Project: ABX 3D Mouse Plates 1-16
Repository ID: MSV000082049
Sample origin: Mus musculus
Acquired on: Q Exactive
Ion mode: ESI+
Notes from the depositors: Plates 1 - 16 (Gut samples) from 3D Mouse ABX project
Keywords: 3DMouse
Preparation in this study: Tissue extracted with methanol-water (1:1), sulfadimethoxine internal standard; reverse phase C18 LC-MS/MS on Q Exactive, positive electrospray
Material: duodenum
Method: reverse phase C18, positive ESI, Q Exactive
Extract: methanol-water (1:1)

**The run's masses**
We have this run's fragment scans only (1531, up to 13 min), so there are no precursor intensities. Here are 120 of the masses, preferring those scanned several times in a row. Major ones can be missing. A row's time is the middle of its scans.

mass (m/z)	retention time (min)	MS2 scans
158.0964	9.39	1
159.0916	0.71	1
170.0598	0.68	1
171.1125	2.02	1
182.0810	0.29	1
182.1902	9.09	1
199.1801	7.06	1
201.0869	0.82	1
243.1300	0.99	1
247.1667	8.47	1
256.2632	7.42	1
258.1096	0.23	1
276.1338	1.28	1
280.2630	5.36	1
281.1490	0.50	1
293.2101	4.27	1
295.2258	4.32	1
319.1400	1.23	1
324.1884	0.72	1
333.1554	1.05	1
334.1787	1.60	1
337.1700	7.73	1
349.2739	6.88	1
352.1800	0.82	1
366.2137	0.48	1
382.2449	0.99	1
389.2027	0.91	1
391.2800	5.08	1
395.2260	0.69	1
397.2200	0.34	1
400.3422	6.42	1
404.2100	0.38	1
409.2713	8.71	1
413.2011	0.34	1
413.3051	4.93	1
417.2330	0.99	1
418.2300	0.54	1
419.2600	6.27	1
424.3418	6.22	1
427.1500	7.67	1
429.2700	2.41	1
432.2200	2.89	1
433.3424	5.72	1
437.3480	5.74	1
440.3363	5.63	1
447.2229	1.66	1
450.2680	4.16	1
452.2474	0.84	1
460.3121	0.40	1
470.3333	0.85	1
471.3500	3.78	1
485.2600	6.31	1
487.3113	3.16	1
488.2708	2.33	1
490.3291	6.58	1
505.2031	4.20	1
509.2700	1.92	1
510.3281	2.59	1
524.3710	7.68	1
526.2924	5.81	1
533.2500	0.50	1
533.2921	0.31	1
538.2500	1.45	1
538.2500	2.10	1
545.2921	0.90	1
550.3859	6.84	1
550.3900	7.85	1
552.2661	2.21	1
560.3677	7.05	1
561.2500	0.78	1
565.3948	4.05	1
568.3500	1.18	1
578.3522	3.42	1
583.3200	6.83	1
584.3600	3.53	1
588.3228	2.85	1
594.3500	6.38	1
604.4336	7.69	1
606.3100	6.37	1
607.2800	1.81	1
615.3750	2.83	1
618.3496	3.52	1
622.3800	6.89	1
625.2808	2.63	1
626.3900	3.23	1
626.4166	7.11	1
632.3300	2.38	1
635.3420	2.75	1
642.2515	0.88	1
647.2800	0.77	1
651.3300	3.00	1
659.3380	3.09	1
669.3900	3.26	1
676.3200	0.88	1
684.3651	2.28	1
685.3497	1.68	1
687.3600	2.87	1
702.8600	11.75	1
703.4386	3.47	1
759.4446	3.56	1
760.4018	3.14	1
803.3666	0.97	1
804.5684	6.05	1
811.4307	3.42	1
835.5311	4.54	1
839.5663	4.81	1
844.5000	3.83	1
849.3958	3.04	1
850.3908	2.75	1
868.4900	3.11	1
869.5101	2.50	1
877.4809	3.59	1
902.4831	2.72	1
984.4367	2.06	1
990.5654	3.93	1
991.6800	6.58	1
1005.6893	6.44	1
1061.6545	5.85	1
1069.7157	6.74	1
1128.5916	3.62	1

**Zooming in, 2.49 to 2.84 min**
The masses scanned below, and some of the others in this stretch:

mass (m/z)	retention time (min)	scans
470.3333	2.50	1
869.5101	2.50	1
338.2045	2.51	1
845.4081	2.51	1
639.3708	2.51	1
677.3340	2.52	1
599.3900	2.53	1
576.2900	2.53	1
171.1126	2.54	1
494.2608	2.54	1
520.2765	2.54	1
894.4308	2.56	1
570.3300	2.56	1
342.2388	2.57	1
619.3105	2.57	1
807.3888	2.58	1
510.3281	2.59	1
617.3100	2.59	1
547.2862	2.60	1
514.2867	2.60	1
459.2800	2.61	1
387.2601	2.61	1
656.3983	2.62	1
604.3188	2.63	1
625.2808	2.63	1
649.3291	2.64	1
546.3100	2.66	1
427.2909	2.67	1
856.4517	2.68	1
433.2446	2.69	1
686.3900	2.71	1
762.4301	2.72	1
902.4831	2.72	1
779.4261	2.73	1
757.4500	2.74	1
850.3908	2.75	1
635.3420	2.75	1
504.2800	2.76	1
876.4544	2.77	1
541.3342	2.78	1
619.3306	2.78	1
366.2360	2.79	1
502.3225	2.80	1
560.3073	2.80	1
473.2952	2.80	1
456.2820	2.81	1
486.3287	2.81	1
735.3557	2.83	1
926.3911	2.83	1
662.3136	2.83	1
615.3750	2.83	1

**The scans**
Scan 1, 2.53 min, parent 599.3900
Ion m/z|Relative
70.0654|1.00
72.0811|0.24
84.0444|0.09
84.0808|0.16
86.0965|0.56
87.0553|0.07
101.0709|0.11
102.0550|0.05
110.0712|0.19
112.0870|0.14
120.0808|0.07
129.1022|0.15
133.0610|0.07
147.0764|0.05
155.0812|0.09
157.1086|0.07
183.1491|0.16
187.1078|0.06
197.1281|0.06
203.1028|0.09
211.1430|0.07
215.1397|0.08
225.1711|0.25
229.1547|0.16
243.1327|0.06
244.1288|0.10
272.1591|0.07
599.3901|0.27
C27H51N8O7+; most likely C27H50N8O7 as [M+H]+. No structure assigned. (p = 0.91).
Annotated peaks:
70.0654: C4H8N+
72.0811: C4H10N+
84.0444: C4H6NO+
84.0808: C5H10N+
86.0965: C5H12N+
87.0553: C3H7N2O+
101.0709: C4H9N2O+
102.0550: C4H8NO2+
110.0712: C5H8N3+
112.0870: C5H10N3+
120.0808: C8H10N+
133.0610: C4H9N2O3+
147.0764: C5H11N2O3+
155.0812: C7H11N2O2+
157.1086: C6H13N4O+
183.1491: C10H19N2O+
187.1078: C8H15N2O3+
197.1281: C10H17N2O2+
203.1028: C8H15N2O4+
215.1397: C10H19N2O3+
225.1711: C11H21N4O+
229.1547: C11H21N2O3+
244.1288: C10H18N3O4+
599.3901: C27H51N8O7+ precursor

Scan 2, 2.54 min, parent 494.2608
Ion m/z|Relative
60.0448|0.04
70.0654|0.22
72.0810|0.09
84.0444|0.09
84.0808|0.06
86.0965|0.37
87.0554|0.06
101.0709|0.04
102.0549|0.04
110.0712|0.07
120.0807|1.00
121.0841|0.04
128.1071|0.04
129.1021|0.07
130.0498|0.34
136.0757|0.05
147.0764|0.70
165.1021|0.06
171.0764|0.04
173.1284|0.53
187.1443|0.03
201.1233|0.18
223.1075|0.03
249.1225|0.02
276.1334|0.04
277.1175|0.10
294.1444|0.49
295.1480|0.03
C23H36N5O7+; most likely C23H35N5O7 as [M+H]+. No structure assigned. (p = 0.98). Class: Polypeptides.
Annotated peaks:
70.0654: C4H8N+
72.0810: C4H10N+
84.0444: C4H6NO+
84.0808: C5H10N+
86.0965: C5H12N+
87.0554: C3H7N2O+
101.0709: C4H9N2O+
110.0712: C5H8N3+
120.0807: C8H10N+
128.1071: C7H14NO+
130.0498: C5H8NO3+
136.0757: C8H10NO+
147.0764: C5H11N2O3+
165.1021: C9H13N2O+
173.1284: C8H17N2O2+
201.1233: C9H17N2O3+
277.1175: C14H17N2O4+
294.1444: C14H20N3O4+
Ranked candidates for C23H35N5O7 [M+H]+:
8% CCC(C)C(NC(=O)C(N)CO)C(=O)NC(Cc1ccccc1)C(=O)NC(CCC(N)=O)C(=O)O (in silico)
5% CC(C)CC(NC(=O)C(N)CO)C(=O)NC(Cc1ccccc1)C(=O)NC(CCC(N)=O)C(=O)O (in silico)
87% not listed

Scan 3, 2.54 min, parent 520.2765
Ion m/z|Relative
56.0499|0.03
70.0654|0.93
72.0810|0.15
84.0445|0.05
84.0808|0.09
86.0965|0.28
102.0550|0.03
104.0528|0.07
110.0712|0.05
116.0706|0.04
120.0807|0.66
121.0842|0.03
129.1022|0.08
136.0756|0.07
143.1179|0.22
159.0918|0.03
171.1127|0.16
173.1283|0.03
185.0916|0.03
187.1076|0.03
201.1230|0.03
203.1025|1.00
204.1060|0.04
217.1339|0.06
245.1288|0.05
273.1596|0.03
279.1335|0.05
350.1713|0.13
C25H38N5O7+; most likely C25H37N5O7 as [M+H]+. No structure assigned. (p = 0.97). Class: Polypeptides.
Annotated peaks:
70.0654: C4H8N+
72.0810: C4H10N+
84.0445: C4H6NO+
84.0808: C5H10N+
86.0965: C5H12N+
110.0712: C5H8N3+
116.0706: C5H10NO2+
120.0807: C8H10N+
136.0756: C8H10NO+
143.1179: C7H15N2O+
171.1127: C8H15N2O2+
203.1025: C8H15N2O4+
217.1339: C13H17N2O+
245.1288: C14H17N2O2+
279.1335: C14H19N2O4+
350.1713: C17H24N3O5+
Ranked candidates for C25H37N5O7 [M+H]+:
14% CC(N)C(=O)NC(C(=O)NC(Cc1ccccc1)C(=O)N1CCCC1C(=O)NC(CO)C(=O)O)C(C)C (in silico)
86% not listed

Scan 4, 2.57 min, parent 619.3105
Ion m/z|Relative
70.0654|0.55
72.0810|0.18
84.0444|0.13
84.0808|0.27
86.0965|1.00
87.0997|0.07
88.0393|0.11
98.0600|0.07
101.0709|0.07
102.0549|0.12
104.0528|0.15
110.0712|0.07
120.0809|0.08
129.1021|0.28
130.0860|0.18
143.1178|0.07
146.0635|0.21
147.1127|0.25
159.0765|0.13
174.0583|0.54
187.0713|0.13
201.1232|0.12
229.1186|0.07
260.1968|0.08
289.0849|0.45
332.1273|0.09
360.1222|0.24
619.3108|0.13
C26H47N6O9S+; most likely C26H46N6O9S as [M+H]+. No structure assigned. (p = 0.97).
Annotated peaks:
70.0654: C4H8N+
72.0810: C4H10N+
84.0444: C4H6NO+
84.0808: C5H10N+
86.0965: C5H12N+
88.0393: C3H6NO2+
98.0600: C5H8NO+
101.0709: C4H9N2O+
102.0549: C4H8NO2+
104.0528: C4H10NS+
110.0712: C5H8N3+
120.0809: C8H10N+
130.0860: C6H12NO2+
143.1178: C7H15N2O+
146.0635: C6H12NOS+
147.1127: C6H15N2O2+
159.0765: C6H11N2O3+
174.0583: C7H12NO2S+
187.0713: C7H11N2O4+
201.1232: C9H17N2O3+
229.1186: C10H17N2O4+
260.1968: C12H26N3O3+
360.1222: C14H22N3O6S+
619.3108: C26H47N6O9S+ precursor
Ranked candidates for C26H46N6O9S [M+H]+:
15% CCC(C)C(NC(=O)C(C)NC(=O)C(CC(=O)O)NC(=O)C(CCSC)NC(C)=O)C(=O)NC(CCCCN)C(=O)O (in silico)
85% not listed

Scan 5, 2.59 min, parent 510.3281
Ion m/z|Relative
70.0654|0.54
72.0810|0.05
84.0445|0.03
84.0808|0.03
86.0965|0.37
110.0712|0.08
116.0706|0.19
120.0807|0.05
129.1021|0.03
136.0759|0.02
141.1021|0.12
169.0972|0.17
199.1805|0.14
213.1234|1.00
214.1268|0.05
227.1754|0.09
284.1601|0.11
C25H44N5O6+; most likely C25H43N5O6 as [M+H]+. No structure assigned. (p = 0.99).
Annotated peaks:
70.0654: C4H8N+
72.0810: C4H10N+
86.0965: C5H12N+
110.0712: C5H8N3+
116.0706: C5H10NO2+
120.0807: C8H10N+
141.1021: C7H13N2O+
169.0972: C8H13N2O2+
199.1805: C11H23N2O+
213.1234: C10H17N2O3+
227.1754: C12H23N2O2+
284.1601: C13H22N3O4+
Ranked candidates for C25H43N5O6 [M+H]+:
6% CC(C)CC(N)C(=O)NC(CC(C)C)C(=O)NC(C)C(=O)N1CCCC1C(=O)N1CCCC1C(=O)O (in silico)
3% CCC(C)C(N)C(=O)NC(C(=O)NC(C)C(=O)N1CCCC1C(=O)N1CCCC1C(=O)O)C(C)CC (in silico)
3% CCC(C)C(NC(=O)C(N)CC(C)C)C(=O)NC(C)C(=O)N1CCCC1C(=O)N1CCCC1C(=O)O (in silico)
88% not listed

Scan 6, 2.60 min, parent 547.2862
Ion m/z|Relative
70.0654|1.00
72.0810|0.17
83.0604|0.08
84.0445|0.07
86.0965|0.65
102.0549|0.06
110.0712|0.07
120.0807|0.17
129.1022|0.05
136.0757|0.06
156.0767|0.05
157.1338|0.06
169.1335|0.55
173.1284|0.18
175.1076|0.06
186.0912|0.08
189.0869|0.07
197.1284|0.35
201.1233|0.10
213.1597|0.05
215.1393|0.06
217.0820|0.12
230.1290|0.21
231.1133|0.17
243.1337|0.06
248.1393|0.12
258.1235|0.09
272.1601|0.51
C26H39N6O7+; most likely C26H38N6O7 as [M+H]+. No structure assigned. (p = 0.92).
Annotated peaks:
70.0654: C4H8N+
72.0810: C4H10N+
83.0604: C4H7N2+
84.0445: C4H6NO+
86.0965: C5H12N+
102.0549: C4H8NO2+
110.0712: C5H8N3+
120.0807: C8H10N+
136.0757: C8H10NO+
156.0767: C6H10N3O2+
157.1338: C8H17N2O+
169.1335: C9H17N2O+
173.1284: C8H17N2O2+
175.1076: C7H15N2O3+
186.0912: C12H12NO+
189.0869: C7H13N2O4+
197.1284: C10H17N2O2+
201.1233: C9H17N2O3+
213.1597: C11H21N2O2+
215.1393: C10H19N2O3+
217.0820: C8H13N2O5+
230.1290: C13H16N3O+
231.1133: C13H15N2O2+
243.1337: C11H19N2O4+
248.1393: C13H18N3O2+
258.1235: C14H16N3O2+
272.1601: C12H22N3O4+
Ranked candidates for C26H38N6O7 [M+H]+:
22% CC(C)C(NC(=O)C1CCCN1C(=O)C(Cc1ccccc1)NC(=O)C(N)CCC(N)=O)C(=O)NCC(=O)O (in silico)
78% not listed

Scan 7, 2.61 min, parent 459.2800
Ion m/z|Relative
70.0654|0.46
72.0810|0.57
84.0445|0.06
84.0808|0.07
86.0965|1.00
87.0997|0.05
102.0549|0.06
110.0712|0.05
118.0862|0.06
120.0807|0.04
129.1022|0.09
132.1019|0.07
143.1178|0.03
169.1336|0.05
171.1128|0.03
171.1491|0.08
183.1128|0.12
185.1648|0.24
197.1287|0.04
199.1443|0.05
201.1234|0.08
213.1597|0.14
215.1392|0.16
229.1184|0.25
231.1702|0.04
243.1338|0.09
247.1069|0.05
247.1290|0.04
Composition C21H39N4O7+; not identified further. (p = 1.00). Class: Polypeptides.
Annotated peaks:
70.0654: C4H8N+
72.0810: C4H10N+
84.0445: C4H6NO+
84.0808: C5H10N+
86.0965: C5H12N+
102.0549: C4H8NO2+
110.0712: C5H8N3+
118.0862: C5H12NO2+
132.1019: C6H14NO2+
169.1336: C9H17N2O+
171.1491: C9H19N2O+
183.1128: C9H15N2O2+
185.1648: C10H21N2O+
197.1287: C10H17N2O2+
199.1443: C10H19N2O2+
201.1234: C9H17N2O3+
213.1597: C11H21N2O2+
215.1392: C10H19N2O3+
229.1184: C10H17N2O4+
243.1338: C11H19N2O4+
247.1069: C13H15N2O3+

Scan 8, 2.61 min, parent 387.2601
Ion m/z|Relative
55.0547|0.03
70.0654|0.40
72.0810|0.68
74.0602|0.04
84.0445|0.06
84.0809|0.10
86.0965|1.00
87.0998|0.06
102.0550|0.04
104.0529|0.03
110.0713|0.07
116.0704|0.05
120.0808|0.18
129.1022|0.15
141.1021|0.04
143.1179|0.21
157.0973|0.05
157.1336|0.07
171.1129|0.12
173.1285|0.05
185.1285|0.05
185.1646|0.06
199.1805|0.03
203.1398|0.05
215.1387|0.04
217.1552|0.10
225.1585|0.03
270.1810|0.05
C18H35N4O5+; most likely C18H34N4O5 as [M+H]+. No structure assigned. (p = 0.98). Class: Polypeptides.
Annotated peaks:
70.0654: C4H8N+
72.0810: C4H10N+
84.0445: C4H6NO+
84.0809: C5H10N+
86.0965: C5H12N+
110.0713: C5H8N3+
116.0704: C5H10NO2+
120.0808: C8H10N+
143.1179: C7H15N2O+
157.0973: C7H13N2O2+
157.1336: C8H17N2O+
171.1129: C8H15N2O2+
173.1285: C8H17N2O2+
185.1285: C9H17N2O2+
185.1646: C10H21N2O+
203.1398: C9H19N2O3+
217.1552: C10H21N2O3+
270.1810: C13H24N3O3+

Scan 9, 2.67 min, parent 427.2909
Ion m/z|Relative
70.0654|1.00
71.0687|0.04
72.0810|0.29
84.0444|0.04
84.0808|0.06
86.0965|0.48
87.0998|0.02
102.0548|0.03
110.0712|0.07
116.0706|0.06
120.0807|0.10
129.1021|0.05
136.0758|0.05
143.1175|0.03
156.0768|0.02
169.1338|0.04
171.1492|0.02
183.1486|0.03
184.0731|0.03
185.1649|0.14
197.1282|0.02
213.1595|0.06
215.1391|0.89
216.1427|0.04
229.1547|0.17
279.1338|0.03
C21H39N4O5+; most likely C21H38N4O5 as [M+H]+. No structure assigned. (p = 0.99).
Annotated peaks:
70.0654: C4H8N+
72.0810: C4H10N+
84.0808: C5H10N+
86.0965: C5H12N+
110.0712: C5H8N3+
116.0706: C5H10NO2+
120.0807: C8H10N+
136.0758: C8H10NO+
169.1338: C9H17N2O+
185.1649: C10H21N2O+
213.1595: C11H21N2O2+
215.1391: C10H19N2O3+
229.1547: C11H21N2O3+

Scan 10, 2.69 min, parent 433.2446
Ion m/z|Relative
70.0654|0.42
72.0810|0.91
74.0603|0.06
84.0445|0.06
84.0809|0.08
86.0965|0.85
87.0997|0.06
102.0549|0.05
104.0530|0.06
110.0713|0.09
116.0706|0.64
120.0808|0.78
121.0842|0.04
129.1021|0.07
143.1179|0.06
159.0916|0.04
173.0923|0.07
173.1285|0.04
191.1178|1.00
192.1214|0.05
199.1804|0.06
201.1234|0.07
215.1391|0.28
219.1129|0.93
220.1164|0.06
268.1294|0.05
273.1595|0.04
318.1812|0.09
C22H33N4O5+; most likely C22H32N4O5 as [M+H]+. No structure assigned. (p = 0.93).
Annotated peaks:
70.0654: C4H8N+
72.0810: C4H10N+
74.0603: C3H8NO+
84.0445: C4H6NO+
84.0809: C5H10N+
86.0965: C5H12N+
102.0549: C4H8NO2+
110.0713: C5H8N3+
116.0706: C5H10NO2+
120.0808: C8H10N+
143.1179: C7H15N2O+
159.0916: C10H11N2+
173.0923: C7H13N2O3+
173.1285: C8H17N2O2+
191.1178: C11H15N2O+
199.1804: C11H23N2O+
201.1234: C9H17N2O3+
215.1391: C10H19N2O3+
219.1129: C12H15N2O2+
268.1294: C12H18N3O4+
273.1595: C16H21N2O2+
318.1812: C17H24N3O3+

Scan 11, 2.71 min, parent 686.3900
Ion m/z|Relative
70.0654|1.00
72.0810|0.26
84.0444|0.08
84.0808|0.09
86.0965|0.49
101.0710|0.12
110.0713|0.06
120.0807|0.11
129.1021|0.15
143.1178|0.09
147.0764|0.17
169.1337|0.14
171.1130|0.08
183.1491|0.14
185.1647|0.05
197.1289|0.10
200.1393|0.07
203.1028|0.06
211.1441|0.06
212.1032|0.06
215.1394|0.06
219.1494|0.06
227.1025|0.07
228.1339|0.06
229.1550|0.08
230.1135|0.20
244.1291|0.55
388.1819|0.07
By mass alone: 171.1130 C8H15N2O2+, 169.1337 C9H17N2O+, 147.0764 C5H11N2O3+, 143.1178 C7H15N2O+, 120.0807 C8H10N+, 110.0713 C5H8N3+, 101.0710 C4H9N2O+, 86.0965 C5H12N+, 84.0808 C5H10N+, 84.0444 C4H6NO+, 72.0810 C4H10N+, 70.0654 C4H8N+.

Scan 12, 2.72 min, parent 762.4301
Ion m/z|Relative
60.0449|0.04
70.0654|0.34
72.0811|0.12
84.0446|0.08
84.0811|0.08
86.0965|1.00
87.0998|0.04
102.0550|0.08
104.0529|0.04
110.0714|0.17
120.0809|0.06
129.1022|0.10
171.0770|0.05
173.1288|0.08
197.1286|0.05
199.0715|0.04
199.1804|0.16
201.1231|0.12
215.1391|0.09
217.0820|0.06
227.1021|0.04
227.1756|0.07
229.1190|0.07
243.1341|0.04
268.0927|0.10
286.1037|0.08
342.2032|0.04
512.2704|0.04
By mass alone: 173.1288 C8H17N2O2+, 120.0809 C8H10N+, 110.0714 C5H8N3+, 102.0550 C4H8NO2+, 86.0965 C5H12N+, 84.0811 C5H10N+, 84.0446 C4H6NO+, 72.0811 C4H10N+, 70.0654 C4H8N+.

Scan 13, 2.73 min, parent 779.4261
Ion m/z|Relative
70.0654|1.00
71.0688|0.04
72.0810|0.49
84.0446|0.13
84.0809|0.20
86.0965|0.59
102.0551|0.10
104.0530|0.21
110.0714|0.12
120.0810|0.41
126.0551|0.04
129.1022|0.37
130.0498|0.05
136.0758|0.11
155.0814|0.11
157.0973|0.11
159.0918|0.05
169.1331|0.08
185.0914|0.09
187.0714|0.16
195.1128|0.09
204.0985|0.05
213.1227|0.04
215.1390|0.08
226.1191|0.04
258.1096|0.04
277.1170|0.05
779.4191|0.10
By mass alone: 157.0973 C7H13N2O2+, 155.0814 C7H11N2O2+, 136.0758 C8H10NO+, 120.0810 C8H10N+, 110.0714 C5H8N3+, 102.0551 C4H8NO2+, 86.0965 C5H12N+, 84.0809 C5H10N+, 84.0446 C4H6NO+, 72.0810 C4H10N+, 70.0654 C4H8N+.

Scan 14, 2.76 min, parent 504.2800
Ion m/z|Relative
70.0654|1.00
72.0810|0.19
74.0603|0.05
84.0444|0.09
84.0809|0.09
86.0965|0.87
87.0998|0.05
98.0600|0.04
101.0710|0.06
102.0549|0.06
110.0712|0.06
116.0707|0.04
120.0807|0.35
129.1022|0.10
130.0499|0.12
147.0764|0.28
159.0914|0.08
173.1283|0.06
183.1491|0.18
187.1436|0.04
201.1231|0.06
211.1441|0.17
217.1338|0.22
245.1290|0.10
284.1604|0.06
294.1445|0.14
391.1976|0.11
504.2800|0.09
C25H38N5O6+; most likely C25H37N5O6 as [M+H]+. No structure assigned. (p = 0.99).
Annotated peaks:
70.0654: C4H8N+
72.0810: C4H10N+
74.0603: C3H8NO+
84.0444: C4H6NO+
84.0809: C5H10N+
86.0965: C5H12N+
98.0600: C5H8NO+
101.0710: C4H9N2O+
102.0549: C4H8NO2+
110.0712: C5H8N3+
116.0707: C5H10NO2+
120.0807: C8H10N+
130.0499: C5H8NO3+
147.0764: C5H11N2O3+
159.0914: C10H11N2+
173.1283: C8H17N2O2+
183.1491: C10H19N2O+
187.1436: C9H19N2O2+
201.1231: C9H17N2O3+
211.1441: C11H19N2O2+
217.1338: C13H17N2O+
245.1290: C14H17N2O2+
284.1604: C13H22N3O4+
294.1445: C14H20N3O4+
391.1976: C19H27N4O5+
504.2800: C25H38N5O6+ precursor
Ranked candidates for C25H37N5O6 [M+H]+:
17% CC(C)CC(N)C(=O)N1CCCC1C(=O)NC(Cc1ccccc1)C(=O)NC(CCC(N)=O)C(=O)O (in silico)
4% CCC(C)C(N)C(=O)N1CCCC1C(=O)NC(Cc1ccccc1)C(=O)NC(CCC(N)=O)C(=O)O (in silico)
79% not listed

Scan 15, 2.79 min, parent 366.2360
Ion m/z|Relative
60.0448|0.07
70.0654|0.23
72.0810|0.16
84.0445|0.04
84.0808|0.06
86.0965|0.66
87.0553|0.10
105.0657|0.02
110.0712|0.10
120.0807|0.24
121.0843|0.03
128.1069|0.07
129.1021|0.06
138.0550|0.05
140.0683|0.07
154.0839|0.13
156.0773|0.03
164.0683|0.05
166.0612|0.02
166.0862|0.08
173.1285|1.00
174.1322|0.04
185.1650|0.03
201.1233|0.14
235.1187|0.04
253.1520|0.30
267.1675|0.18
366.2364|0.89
C17H33N3NaO4+; most likely C17H33N3O4 as [M+Na]+. No structure assigned. (p = 0.97).
Annotated peaks:
60.0448: C2H6NO+
70.0654: C4H8N+
72.0810: C4H10N+
84.0445: C4H6NO+
84.0808: C5H10N+
86.0965: C5H12N+
87.0553: C3H7N2O+
110.0712: C5H8N3+
120.0807: C8H10N+
128.1069: C7H14NO+
138.0550: C7H8NO2+
140.0683: C5H11NNaO2+
154.0839: C6H13NNaO2+
164.0683: C7H11NNaO2+
166.0862: C9H12NO2+
173.1285: C8H17N2O2+
201.1233: C9H17N2O3+
253.1520: C11H22N2NaO3+
267.1675: C12H24N2NaO3+ loss of C5H9NO
366.2364: C17H33N3NaO4+ precursor

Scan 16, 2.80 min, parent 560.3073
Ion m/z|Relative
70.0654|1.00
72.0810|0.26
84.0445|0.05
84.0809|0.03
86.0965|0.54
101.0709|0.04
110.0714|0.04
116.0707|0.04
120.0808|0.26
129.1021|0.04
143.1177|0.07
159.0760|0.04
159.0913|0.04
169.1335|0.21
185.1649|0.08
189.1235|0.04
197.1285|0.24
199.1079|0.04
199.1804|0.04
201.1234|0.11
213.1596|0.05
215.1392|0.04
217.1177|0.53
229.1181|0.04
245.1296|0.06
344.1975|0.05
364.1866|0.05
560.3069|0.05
C28H42N5O7+; most likely C28H41N5O7 as [M+H]+. No structure assigned. (p = 0.98).
Annotated peaks:
70.0654: C4H8N+
72.0810: C4H10N+
84.0445: C4H6NO+
86.0965: C5H12N+
101.0709: C4H9N2O+
110.0714: C5H8N3+
120.0808: C8H10N+
143.1177: C7H15N2O+
159.0760: C6H11N2O3+
169.1335: C9H17N2O+
185.1649: C10H21N2O+
189.1235: C8H17N2O3+
197.1285: C10H17N2O2+
199.1079: C9H15N2O3+
199.1804: C11H23N2O+
201.1234: C9H17N2O3+
213.1596: C11H21N2O2+
215.1392: C10H19N2O3+
217.1177: C9H17N2O4+
344.1975: C19H26N3O3+
364.1866: C18H26N3O5+
560.3069: C28H42N5O7+ precursor
Ranked candidates for C28H41N5O7 [M+H]+:
10% CC(C)C(N)C(=O)N1CCCC1C(=O)NC(Cc1ccccc1)C(=O)N1CCCC1C(=O)NC(C(=O)O)C(C)O (in silico)
5% CC(C)C(NC(=O)C1CCCN1)C(=O)NC(Cc1ccccc1)C(=O)N1CCCC1C(=O)NC(C(=O)O)C(C)O (in silico)
85% not listed

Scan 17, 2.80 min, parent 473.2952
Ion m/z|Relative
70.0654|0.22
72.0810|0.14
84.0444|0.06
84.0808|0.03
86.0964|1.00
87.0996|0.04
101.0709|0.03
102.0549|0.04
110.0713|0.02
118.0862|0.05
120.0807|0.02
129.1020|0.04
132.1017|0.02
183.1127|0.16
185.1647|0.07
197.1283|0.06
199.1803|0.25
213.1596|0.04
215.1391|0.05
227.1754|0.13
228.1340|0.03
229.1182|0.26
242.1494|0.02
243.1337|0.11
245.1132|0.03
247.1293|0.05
Composition C22H41N4O7+; not identified further. (p = 0.99).
Annotated peaks:
70.0654: C4H8N+
72.0810: C4H10N+
84.0444: C4H6NO+
86.0964: C5H12N+
102.0549: C4H8NO2+
118.0862: C5H12NO2+
183.1127: C9H15N2O2+
185.1647: C10H21N2O+
197.1283: C10H17N2O2+
199.1803: C11H23N2O+
215.1391: C10H19N2O3+
227.1754: C12H23N2O2+
229.1182: C10H17N2O4+
243.1337: C11H19N2O4+
247.1293: C10H19N2O5+

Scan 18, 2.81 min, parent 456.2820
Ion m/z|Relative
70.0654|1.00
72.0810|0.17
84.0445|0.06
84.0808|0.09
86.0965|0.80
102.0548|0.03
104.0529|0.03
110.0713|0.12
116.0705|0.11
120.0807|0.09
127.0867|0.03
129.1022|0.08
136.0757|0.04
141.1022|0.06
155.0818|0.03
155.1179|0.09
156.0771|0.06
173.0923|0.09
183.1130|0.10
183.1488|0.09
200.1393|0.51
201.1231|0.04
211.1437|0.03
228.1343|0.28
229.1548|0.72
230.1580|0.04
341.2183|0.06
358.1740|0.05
C21H38N5O6+; most likely C21H37N5O6 as [M+H]+. No structure assigned. (p = 0.98).
Annotated peaks:
70.0654: C4H8N+
72.0810: C4H10N+
84.0445: C4H6NO+
84.0808: C5H10N+
86.0965: C5H12N+
110.0713: C5H8N3+
116.0705: C5H10NO2+
120.0807: C8H10N+
136.0757: C8H10NO+
141.1022: C7H13N2O+
155.1179: C8H15N2O+
156.0771: C6H10N3O2+
173.0923: C7H13N2O3+
183.1130: C9H15N2O2+
183.1488: C10H19N2O+
200.1393: C9H18N3O2+
228.1343: C10H18N3O3+
229.1548: C11H21N2O3+
341.2183: C16H29N4O4+

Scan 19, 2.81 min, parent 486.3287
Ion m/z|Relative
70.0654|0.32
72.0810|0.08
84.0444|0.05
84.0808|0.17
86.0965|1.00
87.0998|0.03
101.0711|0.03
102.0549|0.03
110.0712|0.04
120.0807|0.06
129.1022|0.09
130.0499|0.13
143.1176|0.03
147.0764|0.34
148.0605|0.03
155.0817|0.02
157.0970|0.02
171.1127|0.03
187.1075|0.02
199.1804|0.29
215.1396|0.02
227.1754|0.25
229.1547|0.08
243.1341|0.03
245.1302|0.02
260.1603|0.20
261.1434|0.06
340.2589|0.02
Composition C23H44N5O6+; not identified further. (p = 0.97).
Annotated peaks:
70.0654: C4H8N+
72.0810: C4H10N+
84.0444: C4H6NO+
84.0808: C5H10N+
86.0965: C5H12N+
110.0712: C5H8N3+
120.0807: C8H10N+
130.0499: C5H8NO3+
147.0764: C5H11N2O3+
199.1804: C11H23N2O+
227.1754: C12H23N2O2+
229.1547: C11H21N2O3+
260.1603: C11H22N3O4+

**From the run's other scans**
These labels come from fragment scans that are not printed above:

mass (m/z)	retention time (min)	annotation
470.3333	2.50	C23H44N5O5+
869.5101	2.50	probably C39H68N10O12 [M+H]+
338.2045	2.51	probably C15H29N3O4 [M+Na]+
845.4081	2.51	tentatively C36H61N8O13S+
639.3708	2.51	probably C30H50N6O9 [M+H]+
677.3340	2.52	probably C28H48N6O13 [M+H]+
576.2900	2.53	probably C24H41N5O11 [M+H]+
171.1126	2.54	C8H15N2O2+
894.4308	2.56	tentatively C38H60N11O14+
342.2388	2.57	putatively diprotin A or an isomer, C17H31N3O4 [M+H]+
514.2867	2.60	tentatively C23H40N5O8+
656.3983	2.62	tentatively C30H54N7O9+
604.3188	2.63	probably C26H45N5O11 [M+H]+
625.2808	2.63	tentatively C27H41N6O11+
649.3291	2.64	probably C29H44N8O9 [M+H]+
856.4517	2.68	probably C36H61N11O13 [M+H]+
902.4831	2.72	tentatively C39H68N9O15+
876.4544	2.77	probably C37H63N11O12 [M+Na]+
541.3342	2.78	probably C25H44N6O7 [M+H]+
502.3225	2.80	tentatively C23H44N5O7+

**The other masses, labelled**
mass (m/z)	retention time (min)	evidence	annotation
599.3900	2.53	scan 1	probably C27H50N8O7 [M+H]+
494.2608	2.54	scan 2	probably C23H35N5O7 [M+H]+
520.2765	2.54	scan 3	probably C25H37N5O7 [M+H]+
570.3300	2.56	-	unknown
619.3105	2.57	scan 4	probably C26H46N6O9S [M+H]+
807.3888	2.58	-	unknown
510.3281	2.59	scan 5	probably C25H43N5O6 [M+H]+
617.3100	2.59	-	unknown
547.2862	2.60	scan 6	probably C26H38N6O7 [M+H]+
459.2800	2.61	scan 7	C21H39N4O7+
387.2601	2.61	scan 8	probably C18H34N4O5 [M+H]+
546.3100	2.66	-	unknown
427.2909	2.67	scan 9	probably C21H38N4O5 [M+H]+
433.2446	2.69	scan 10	probably C22H32N4O5 [M+H]+
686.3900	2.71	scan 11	unknown
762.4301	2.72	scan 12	unknown
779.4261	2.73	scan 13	unknown
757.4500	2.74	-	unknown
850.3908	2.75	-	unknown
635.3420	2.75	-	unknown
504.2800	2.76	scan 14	probably C25H37N5O6 [M+H]+
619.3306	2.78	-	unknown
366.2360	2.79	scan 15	probably C17H33N3O4 [M+Na]+
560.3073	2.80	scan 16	probably C28H41N5O7 [M+H]+
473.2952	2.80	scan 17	C22H41N4O7+
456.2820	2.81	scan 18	probably C21H37N5O6 [M+H]+
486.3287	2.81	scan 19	C23H44N5O6+
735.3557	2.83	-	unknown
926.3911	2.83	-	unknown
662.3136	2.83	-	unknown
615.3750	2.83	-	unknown